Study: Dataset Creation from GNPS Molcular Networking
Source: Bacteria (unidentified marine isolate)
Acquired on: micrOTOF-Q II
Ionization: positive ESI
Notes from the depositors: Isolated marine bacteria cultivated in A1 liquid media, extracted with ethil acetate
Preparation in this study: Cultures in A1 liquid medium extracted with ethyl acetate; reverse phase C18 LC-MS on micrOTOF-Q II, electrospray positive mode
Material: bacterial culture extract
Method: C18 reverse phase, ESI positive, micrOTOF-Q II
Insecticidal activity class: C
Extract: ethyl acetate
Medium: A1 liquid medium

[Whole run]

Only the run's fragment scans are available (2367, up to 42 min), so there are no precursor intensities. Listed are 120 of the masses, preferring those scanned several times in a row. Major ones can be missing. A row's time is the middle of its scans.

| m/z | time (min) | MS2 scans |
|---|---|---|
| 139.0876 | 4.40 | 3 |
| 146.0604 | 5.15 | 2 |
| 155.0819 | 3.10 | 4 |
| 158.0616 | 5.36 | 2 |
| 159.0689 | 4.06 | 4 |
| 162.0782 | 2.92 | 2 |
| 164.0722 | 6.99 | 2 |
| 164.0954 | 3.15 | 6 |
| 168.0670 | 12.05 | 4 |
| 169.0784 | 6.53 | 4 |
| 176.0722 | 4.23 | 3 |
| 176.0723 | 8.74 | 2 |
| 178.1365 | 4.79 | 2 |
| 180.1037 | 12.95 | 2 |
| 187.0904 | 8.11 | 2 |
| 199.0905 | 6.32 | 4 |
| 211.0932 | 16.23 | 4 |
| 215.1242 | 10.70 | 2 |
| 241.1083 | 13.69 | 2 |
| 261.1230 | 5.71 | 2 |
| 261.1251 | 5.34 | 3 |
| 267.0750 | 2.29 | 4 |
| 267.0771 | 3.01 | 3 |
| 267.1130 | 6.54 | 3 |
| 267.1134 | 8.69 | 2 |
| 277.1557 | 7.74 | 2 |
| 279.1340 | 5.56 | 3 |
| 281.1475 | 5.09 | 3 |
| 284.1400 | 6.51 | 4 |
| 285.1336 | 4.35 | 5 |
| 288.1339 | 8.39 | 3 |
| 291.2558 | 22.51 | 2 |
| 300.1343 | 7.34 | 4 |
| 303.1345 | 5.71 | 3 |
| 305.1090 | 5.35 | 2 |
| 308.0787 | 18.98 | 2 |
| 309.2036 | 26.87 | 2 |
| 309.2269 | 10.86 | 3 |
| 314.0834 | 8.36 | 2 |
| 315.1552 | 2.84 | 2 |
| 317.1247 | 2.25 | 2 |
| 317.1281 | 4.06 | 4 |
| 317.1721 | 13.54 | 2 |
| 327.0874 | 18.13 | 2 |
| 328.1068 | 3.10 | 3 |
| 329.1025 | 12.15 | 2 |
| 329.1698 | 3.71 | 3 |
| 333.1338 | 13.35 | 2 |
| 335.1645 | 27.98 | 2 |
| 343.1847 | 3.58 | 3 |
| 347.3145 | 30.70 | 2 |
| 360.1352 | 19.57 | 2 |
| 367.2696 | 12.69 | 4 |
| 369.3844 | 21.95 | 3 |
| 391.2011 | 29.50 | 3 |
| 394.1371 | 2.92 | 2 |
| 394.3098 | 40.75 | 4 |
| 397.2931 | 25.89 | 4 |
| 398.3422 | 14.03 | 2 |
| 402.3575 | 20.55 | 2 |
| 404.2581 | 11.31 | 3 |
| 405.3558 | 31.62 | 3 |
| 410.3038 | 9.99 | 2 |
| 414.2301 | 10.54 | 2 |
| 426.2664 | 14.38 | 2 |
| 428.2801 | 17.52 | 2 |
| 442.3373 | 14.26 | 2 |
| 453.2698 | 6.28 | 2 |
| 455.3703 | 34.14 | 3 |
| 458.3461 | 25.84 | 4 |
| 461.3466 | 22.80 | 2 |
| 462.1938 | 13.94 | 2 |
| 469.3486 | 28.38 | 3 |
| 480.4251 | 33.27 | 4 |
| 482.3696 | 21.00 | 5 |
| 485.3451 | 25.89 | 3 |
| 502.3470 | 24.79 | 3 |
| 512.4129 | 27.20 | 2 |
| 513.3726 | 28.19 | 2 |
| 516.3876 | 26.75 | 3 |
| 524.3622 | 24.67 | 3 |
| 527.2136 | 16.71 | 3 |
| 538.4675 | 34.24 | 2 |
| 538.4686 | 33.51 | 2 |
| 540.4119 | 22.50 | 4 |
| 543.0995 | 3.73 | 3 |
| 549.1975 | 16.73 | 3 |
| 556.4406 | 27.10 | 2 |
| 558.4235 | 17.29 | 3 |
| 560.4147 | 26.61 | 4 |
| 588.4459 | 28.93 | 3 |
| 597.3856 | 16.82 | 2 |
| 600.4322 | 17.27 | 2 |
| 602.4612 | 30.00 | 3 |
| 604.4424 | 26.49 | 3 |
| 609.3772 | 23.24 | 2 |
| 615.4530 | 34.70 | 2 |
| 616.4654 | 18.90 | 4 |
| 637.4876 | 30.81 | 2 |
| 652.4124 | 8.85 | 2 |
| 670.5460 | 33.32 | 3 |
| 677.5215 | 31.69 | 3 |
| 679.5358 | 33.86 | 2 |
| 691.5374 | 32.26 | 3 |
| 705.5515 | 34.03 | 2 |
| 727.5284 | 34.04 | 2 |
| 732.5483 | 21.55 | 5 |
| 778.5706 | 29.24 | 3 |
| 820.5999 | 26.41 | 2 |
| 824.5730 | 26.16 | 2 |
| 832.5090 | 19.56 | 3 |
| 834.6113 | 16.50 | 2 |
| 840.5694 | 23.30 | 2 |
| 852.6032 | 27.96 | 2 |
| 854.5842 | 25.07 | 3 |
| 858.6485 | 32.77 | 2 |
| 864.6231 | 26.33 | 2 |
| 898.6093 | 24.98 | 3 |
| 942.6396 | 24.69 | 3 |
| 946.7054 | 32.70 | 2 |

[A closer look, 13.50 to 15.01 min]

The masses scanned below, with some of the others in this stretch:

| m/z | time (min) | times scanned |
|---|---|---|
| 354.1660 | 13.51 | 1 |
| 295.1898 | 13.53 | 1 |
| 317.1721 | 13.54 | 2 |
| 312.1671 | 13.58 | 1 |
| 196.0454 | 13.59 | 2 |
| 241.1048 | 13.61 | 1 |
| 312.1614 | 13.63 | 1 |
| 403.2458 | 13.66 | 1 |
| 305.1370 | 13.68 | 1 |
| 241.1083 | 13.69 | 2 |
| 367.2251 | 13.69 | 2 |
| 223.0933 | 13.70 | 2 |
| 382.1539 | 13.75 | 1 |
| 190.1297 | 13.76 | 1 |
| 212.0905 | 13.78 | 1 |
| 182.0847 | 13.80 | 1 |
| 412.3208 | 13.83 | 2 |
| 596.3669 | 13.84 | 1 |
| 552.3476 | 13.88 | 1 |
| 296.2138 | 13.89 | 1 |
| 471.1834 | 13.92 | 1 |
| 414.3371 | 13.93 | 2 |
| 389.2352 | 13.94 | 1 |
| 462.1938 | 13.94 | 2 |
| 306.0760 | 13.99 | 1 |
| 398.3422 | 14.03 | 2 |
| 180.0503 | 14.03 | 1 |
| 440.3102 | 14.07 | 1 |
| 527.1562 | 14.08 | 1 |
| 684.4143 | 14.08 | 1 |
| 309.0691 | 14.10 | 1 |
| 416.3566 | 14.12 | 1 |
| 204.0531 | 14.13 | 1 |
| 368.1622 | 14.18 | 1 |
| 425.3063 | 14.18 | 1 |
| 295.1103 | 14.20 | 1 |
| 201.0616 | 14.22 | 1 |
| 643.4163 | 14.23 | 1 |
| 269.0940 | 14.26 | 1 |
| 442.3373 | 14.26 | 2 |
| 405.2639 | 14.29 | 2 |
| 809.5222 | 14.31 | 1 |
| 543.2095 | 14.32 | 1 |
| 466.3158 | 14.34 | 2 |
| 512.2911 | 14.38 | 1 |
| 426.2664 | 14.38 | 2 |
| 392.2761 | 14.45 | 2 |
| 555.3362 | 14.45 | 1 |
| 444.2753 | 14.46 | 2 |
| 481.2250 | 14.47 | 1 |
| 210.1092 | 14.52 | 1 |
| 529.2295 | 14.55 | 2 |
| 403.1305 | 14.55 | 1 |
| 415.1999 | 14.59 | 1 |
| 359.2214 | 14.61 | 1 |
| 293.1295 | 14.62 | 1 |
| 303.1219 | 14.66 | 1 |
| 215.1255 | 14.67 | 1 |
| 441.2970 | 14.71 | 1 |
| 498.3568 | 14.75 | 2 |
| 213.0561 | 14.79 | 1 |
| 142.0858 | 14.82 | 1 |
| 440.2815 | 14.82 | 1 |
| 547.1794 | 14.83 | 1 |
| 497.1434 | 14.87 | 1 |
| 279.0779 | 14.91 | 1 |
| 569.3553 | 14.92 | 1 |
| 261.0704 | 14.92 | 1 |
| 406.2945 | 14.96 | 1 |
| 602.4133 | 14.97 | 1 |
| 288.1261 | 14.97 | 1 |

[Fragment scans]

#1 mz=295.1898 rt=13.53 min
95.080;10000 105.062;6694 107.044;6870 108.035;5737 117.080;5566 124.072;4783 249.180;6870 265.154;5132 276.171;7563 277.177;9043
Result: Mass differences fit H2O to 277.177. Formula: undetermined. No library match.

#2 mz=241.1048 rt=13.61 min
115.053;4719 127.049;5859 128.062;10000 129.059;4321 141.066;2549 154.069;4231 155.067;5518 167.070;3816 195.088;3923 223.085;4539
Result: Formula: undetermined. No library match.

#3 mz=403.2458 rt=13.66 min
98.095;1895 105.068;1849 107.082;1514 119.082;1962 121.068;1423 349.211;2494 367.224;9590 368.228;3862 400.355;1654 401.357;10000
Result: Mass differences fit 2 H2O to 367.224, 3 H2O to 349.211. Small ions: 98.095 C6H12N+. Formula: undetermined. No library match.

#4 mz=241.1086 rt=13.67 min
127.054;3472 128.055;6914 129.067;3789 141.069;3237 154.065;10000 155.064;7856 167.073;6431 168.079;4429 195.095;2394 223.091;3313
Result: Best ion formula, uncertain: C13H13N4O+. Confidence 0.51.
Assigned peaks: 127.054 C10H7+ (loss of C3H6N4O) | 141.069 C11H9+ (loss of C2H4N4O) | 154.065 C11H8N+ (loss of C2H5N3O) | 168.079 C12H10N+ (loss of CH3N3O)

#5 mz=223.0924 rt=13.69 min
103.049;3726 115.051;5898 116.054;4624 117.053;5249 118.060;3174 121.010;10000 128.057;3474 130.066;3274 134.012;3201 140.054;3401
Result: Small ions: 117.053 C5H9O3+. Formula: undetermined. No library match.

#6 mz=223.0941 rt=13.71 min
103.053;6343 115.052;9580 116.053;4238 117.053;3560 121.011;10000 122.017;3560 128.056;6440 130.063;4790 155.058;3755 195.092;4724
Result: Small ions: 117.053 C5H9O3+. Formula: undetermined. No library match.

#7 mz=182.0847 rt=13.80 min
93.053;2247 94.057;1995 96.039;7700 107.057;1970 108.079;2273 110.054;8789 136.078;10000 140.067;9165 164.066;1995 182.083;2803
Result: Mass differences fit CH2O2 to 136.078. Small ions: 93.053 C3H9O3+. Formula: undetermined. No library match.

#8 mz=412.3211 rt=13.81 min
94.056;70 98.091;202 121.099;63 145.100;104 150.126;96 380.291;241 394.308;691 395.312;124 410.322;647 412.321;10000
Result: Best ion formula, uncertain: C27H42NO2+. Confidence 0.90.
Assigned peaks: 121.099 C9H13+ | 145.100 C11H13+ | 150.126 C10H16N+ | 380.291 C26H38NO+ (loss of CH4O) | 394.308 C27H40NO+ (loss of H2O) | 412.321 precursor

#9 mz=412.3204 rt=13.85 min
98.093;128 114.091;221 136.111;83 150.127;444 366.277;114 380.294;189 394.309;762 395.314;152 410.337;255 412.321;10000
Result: The ion is C27H42NO2+. Confidence 0.99.
Assigned peaks: 114.091 C6H12NO+ | 136.111 C9H14N+ | 150.127 C10H16N+ | 366.277 C25H36NO+ (loss of C2H6O) | 380.294 C26H38NO+ (loss of CH4O) | 394.309 C27H40NO+ (loss of H2O) | 412.321 precursor

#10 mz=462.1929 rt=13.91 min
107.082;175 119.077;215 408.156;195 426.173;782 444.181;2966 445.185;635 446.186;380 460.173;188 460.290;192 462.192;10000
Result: Mass differences fit H2O to 444.181, 2 H2O to 426.173. Formula: undetermined. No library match.

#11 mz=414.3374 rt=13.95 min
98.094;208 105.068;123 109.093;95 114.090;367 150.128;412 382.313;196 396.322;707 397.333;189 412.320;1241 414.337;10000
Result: Likely formula C27H43NO2 ([M+H]+, ion C27H44NO2+). Confidence 0.93.
Assigned peaks: 105.068 C8H9+ | 114.090 C6H12NO+ | 150.128 C10H16N+ | 382.313 C26H40NO+ (loss of CH4O) | 396.322 C27H42NO+ (loss of H2O) | 414.337 precursor

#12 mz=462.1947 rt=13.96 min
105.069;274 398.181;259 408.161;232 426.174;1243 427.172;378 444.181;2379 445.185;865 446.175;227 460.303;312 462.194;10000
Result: Mass differences fit H2O to 444.181, 2 H2O to 426.174. Formula: undetermined. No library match.

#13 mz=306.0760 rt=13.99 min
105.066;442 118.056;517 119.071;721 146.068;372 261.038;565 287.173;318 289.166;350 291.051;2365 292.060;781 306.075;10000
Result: Formula: undetermined. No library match.

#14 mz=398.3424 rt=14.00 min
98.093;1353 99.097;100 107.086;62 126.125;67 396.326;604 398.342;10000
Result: The ion is C27H44NO+. A better scan would help confirm this.

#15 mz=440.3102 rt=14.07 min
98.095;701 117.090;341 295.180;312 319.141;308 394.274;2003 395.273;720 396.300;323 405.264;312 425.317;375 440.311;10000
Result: Small ions: 98.095 C6H12N+. Formula: undetermined. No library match.

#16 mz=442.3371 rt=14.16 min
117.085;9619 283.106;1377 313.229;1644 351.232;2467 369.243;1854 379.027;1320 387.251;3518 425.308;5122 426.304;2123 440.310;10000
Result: Mass differences fit NH3 to 425.308. Formula: undetermined. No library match.

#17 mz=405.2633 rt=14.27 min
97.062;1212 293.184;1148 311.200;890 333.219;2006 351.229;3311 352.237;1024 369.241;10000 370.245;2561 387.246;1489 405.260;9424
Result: The ion is C24H37O5+. Confidence 1.00. Class: Steroids and steroid derivatives. May be an in-source fragment.
Assigned peaks: 311.200 C21H27O2+ | 333.219 C24H29O+ | 351.229 C24H31O2+ (loss of 3 H2O) | 369.241 C24H33O3+ (loss of 2 H2O) | 405.260 precursor

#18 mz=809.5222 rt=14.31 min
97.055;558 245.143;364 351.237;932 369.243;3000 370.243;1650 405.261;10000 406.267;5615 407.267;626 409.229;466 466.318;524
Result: The ion is C48H73O10+. Confidence 0.94. Class: Steroids and steroid derivatives.
Assigned peaks: 351.237 C17H35O7+ | 405.261 C24H37O5+

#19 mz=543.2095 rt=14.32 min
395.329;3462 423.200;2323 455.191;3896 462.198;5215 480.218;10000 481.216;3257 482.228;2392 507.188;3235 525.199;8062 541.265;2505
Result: Mass differences fit H2O to 525.199, 2 H2O to 507.188. Ranked ion formulas (unconfirmed): C31H31N2O7+ 0.09. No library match.

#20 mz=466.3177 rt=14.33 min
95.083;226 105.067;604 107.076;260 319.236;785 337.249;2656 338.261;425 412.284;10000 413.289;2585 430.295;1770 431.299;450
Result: Tentatively glycocholic acid, CC(CCC(=O)NCC(=O)O)C1CCC2C3C(O)CC4CC(O)CCC4(C)C3CC(O)C12C (C26H43NO6, [M+H]+). Confidence 0.57. Class: Steroids and steroid derivatives.
Assigned peaks: 337.249 C24H33O+ | 412.284 C26H38NO3+ (loss of 3 H2O) | 430.295 C26H40NO4+ (loss of 2 H2O)
Candidates for C26H43NO6 [M+H]+, with the chance of each: glycocholic acid, CC(CCC(=O)NCC(=O)O)C1CCC2C3C(O)CC4CC(O)CCC4(C)C3CC(O)C12C, p=57% | CC(CCC(=O)NCC(=O)O)C1CCC2C3(O)CCC4CC(O)CCC4(C)C3CC(O)C12C, p=12% | none of these, p=31%

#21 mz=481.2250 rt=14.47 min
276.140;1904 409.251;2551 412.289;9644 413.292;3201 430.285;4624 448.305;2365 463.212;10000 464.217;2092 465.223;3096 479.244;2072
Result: Mass differences fit H2O to 463.212. Formula: undetermined. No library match.

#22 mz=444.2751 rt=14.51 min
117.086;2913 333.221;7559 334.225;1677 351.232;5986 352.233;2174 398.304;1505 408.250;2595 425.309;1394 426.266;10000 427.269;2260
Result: Mass differences fit H2O to 426.266, 2 H2O to 408.250. Formula: undetermined. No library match.

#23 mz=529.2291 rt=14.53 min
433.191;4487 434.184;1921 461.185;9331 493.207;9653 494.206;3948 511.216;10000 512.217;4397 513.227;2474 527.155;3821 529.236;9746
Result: Mass differences fit H2O to 511.216, 2 H2O to 493.207. Formula: undetermined. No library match.

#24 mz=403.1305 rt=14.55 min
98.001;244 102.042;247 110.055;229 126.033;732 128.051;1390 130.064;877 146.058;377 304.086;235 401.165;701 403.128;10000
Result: Formula: undetermined. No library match.

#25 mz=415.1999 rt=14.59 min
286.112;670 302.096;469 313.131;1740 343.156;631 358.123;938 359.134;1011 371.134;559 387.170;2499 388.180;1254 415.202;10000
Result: Mass differences fit C2H4 to 387.170, C4H8 to 359.134. Ranked ion formulas (unconfirmed): C26H27N2O3+ 0.08. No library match.

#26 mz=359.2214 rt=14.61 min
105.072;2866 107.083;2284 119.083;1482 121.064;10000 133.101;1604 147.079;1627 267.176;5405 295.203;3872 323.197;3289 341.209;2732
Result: Likely formula C22H30O4 ([M+H]+, ion C22H31O4+). Confidence 0.89.
Assigned peaks: 107.083 C8H11+ | 119.083 C9H11+ | 121.064 C8H9O+ | 133.101 C10H13+ | 147.079 C10H11O+ | 267.176 C19H23O+ (loss of C3H8O3) | 295.203 C21H27O+ (loss of CH2O2 + H2O) | 323.197 C22H27O2+ (loss of 2 H2O) | 341.209 C22H29O3+ (loss of H2O)
Candidates for C22H30O4 [M+H]+, with the chance of each: Bendigole A, CC(C(=O)O)C1CCC2C3CCC4=CC(=O)C=CC4(C)C3CC(O)C12C, p=21% | CC1CC2C3CCC4=CC(=O)C=CC4(C)C3CCC2(C)C1(O)C(=O)CO, p=10% | 9alpha-hydroxy-3-oxo-23,24-bisnorchola-1,4-dien-22-oate, CC(C(=O)O)C1CCC2C3CCC4=CC(=O)C=CC4(C)C3(O)CCC12C, p=5% | none of these, p=64%

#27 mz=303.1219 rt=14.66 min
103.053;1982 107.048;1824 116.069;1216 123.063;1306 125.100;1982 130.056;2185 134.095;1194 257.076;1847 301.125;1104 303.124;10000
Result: Mass differences fit C2H6O to 257.076. Small ions: 116.069 C5H10NO2+. Formula: undetermined. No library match.

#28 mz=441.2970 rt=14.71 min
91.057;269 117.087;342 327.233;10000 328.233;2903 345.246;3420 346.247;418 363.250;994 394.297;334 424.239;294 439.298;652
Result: Ranked ion formulas (unconfirmed): C23H41N2O6+ 0.18. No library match.

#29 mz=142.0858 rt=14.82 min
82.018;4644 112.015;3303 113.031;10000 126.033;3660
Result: Best ion formula, uncertain: C7H12NO2+. Some main peaks are unassigned, so the spectrum may be mixed.

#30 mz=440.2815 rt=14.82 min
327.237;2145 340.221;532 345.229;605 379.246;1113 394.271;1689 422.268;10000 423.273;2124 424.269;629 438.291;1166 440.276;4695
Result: Mass differences fit H2O to 422.268, CH2O2 to 394.271. Ranked ion formulas (unconfirmed): C27H38NO4+ 0.77. Assuming C27H38NO4+: assigned product ions: 422.268 C27H36NO3+, 394.271 C26H36NO2+. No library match.

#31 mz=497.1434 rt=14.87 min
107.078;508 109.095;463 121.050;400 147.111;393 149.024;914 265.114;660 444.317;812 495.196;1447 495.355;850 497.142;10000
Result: Formula: undetermined. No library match.

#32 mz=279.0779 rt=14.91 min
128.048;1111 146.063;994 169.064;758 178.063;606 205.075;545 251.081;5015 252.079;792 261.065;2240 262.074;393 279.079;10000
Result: Likely formula C16H10N2O3 ([M+H]+, ion C16H11N2O3+). A better scan would help confirm this. Confidence 0.72.
Assigned peaks: 128.048 C9H6N+ (loss of C7H5NO3) | 169.064 C12H9O+ (loss of C4H2N2O2) | 178.063 C13H8N+ (loss of C3H3NO3) | 205.075 C14H9N2+ (loss of C2H2O3) | 251.081 C15H11N2O2+ (loss of CO) | 261.065 C16H9N2O2+ (loss of H2O)

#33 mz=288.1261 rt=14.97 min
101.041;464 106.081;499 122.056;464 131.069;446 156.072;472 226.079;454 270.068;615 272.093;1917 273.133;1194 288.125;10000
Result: Formula: undetermined. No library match.

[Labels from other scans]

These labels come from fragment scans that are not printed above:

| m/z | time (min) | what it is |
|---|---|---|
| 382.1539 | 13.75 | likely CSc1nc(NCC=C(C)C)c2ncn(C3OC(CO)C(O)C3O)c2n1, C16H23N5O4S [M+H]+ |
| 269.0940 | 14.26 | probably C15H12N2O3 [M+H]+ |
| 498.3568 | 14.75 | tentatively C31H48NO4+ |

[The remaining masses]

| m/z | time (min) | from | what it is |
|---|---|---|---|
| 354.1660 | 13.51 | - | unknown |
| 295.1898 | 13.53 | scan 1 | unknown |
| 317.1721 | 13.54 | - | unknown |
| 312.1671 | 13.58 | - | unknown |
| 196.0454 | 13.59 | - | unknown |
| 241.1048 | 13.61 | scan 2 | unknown |
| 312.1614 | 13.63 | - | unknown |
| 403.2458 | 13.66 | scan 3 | unknown |
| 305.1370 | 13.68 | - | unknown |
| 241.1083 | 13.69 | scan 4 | tentatively C13H13N4O+ |
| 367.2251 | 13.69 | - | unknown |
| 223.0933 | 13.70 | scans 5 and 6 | unknown |
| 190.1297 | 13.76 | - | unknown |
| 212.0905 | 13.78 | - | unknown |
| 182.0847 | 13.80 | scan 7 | unknown |
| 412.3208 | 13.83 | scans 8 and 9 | tentatively C27H42NO2+ |
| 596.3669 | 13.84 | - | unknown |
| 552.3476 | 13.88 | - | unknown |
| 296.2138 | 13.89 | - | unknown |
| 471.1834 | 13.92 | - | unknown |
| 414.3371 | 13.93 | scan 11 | probably C27H43NO2 [M+H]+ |
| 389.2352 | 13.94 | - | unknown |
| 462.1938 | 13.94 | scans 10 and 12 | unknown |
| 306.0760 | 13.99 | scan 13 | unknown |
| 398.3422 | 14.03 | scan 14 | probably C27H44NO+ |
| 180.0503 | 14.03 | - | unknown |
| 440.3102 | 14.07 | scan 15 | unknown |
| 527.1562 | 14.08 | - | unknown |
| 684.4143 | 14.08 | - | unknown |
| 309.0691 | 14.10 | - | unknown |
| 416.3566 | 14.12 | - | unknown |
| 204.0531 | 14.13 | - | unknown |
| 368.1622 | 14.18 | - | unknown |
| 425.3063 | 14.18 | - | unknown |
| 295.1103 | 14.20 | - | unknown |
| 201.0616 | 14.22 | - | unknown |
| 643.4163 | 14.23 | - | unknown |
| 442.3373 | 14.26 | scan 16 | unknown |
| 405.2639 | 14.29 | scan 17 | C24H37O5+ |
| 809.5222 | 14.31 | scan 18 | C48H73O10+ |
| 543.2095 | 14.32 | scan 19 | unknown |
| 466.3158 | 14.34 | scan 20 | tentatively glycocholic acid, C26H43NO6 [M+H]+ |
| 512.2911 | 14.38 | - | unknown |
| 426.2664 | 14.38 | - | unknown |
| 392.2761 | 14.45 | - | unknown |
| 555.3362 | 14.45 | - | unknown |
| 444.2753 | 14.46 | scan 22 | unknown |
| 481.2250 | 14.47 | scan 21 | unknown |
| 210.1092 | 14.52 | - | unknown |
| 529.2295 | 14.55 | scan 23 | unknown |
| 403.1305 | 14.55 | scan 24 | unknown |
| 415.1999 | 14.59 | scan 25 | unknown |
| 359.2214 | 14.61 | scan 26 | probably C22H30O4 [M+H]+ |
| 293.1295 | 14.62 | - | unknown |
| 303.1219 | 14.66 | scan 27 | unknown |
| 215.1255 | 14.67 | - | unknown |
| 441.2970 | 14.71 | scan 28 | unknown |
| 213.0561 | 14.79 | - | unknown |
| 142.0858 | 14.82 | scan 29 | tentatively C7H12NO2+ (the spectrum may be mixed) |
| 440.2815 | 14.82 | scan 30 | unknown |
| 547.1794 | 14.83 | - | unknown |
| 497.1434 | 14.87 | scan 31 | unknown |
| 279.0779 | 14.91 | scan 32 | probably C16H10N2O3 [M+H]+ |
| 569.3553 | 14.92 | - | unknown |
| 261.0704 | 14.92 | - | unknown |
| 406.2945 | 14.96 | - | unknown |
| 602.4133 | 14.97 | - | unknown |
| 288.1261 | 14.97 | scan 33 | unknown |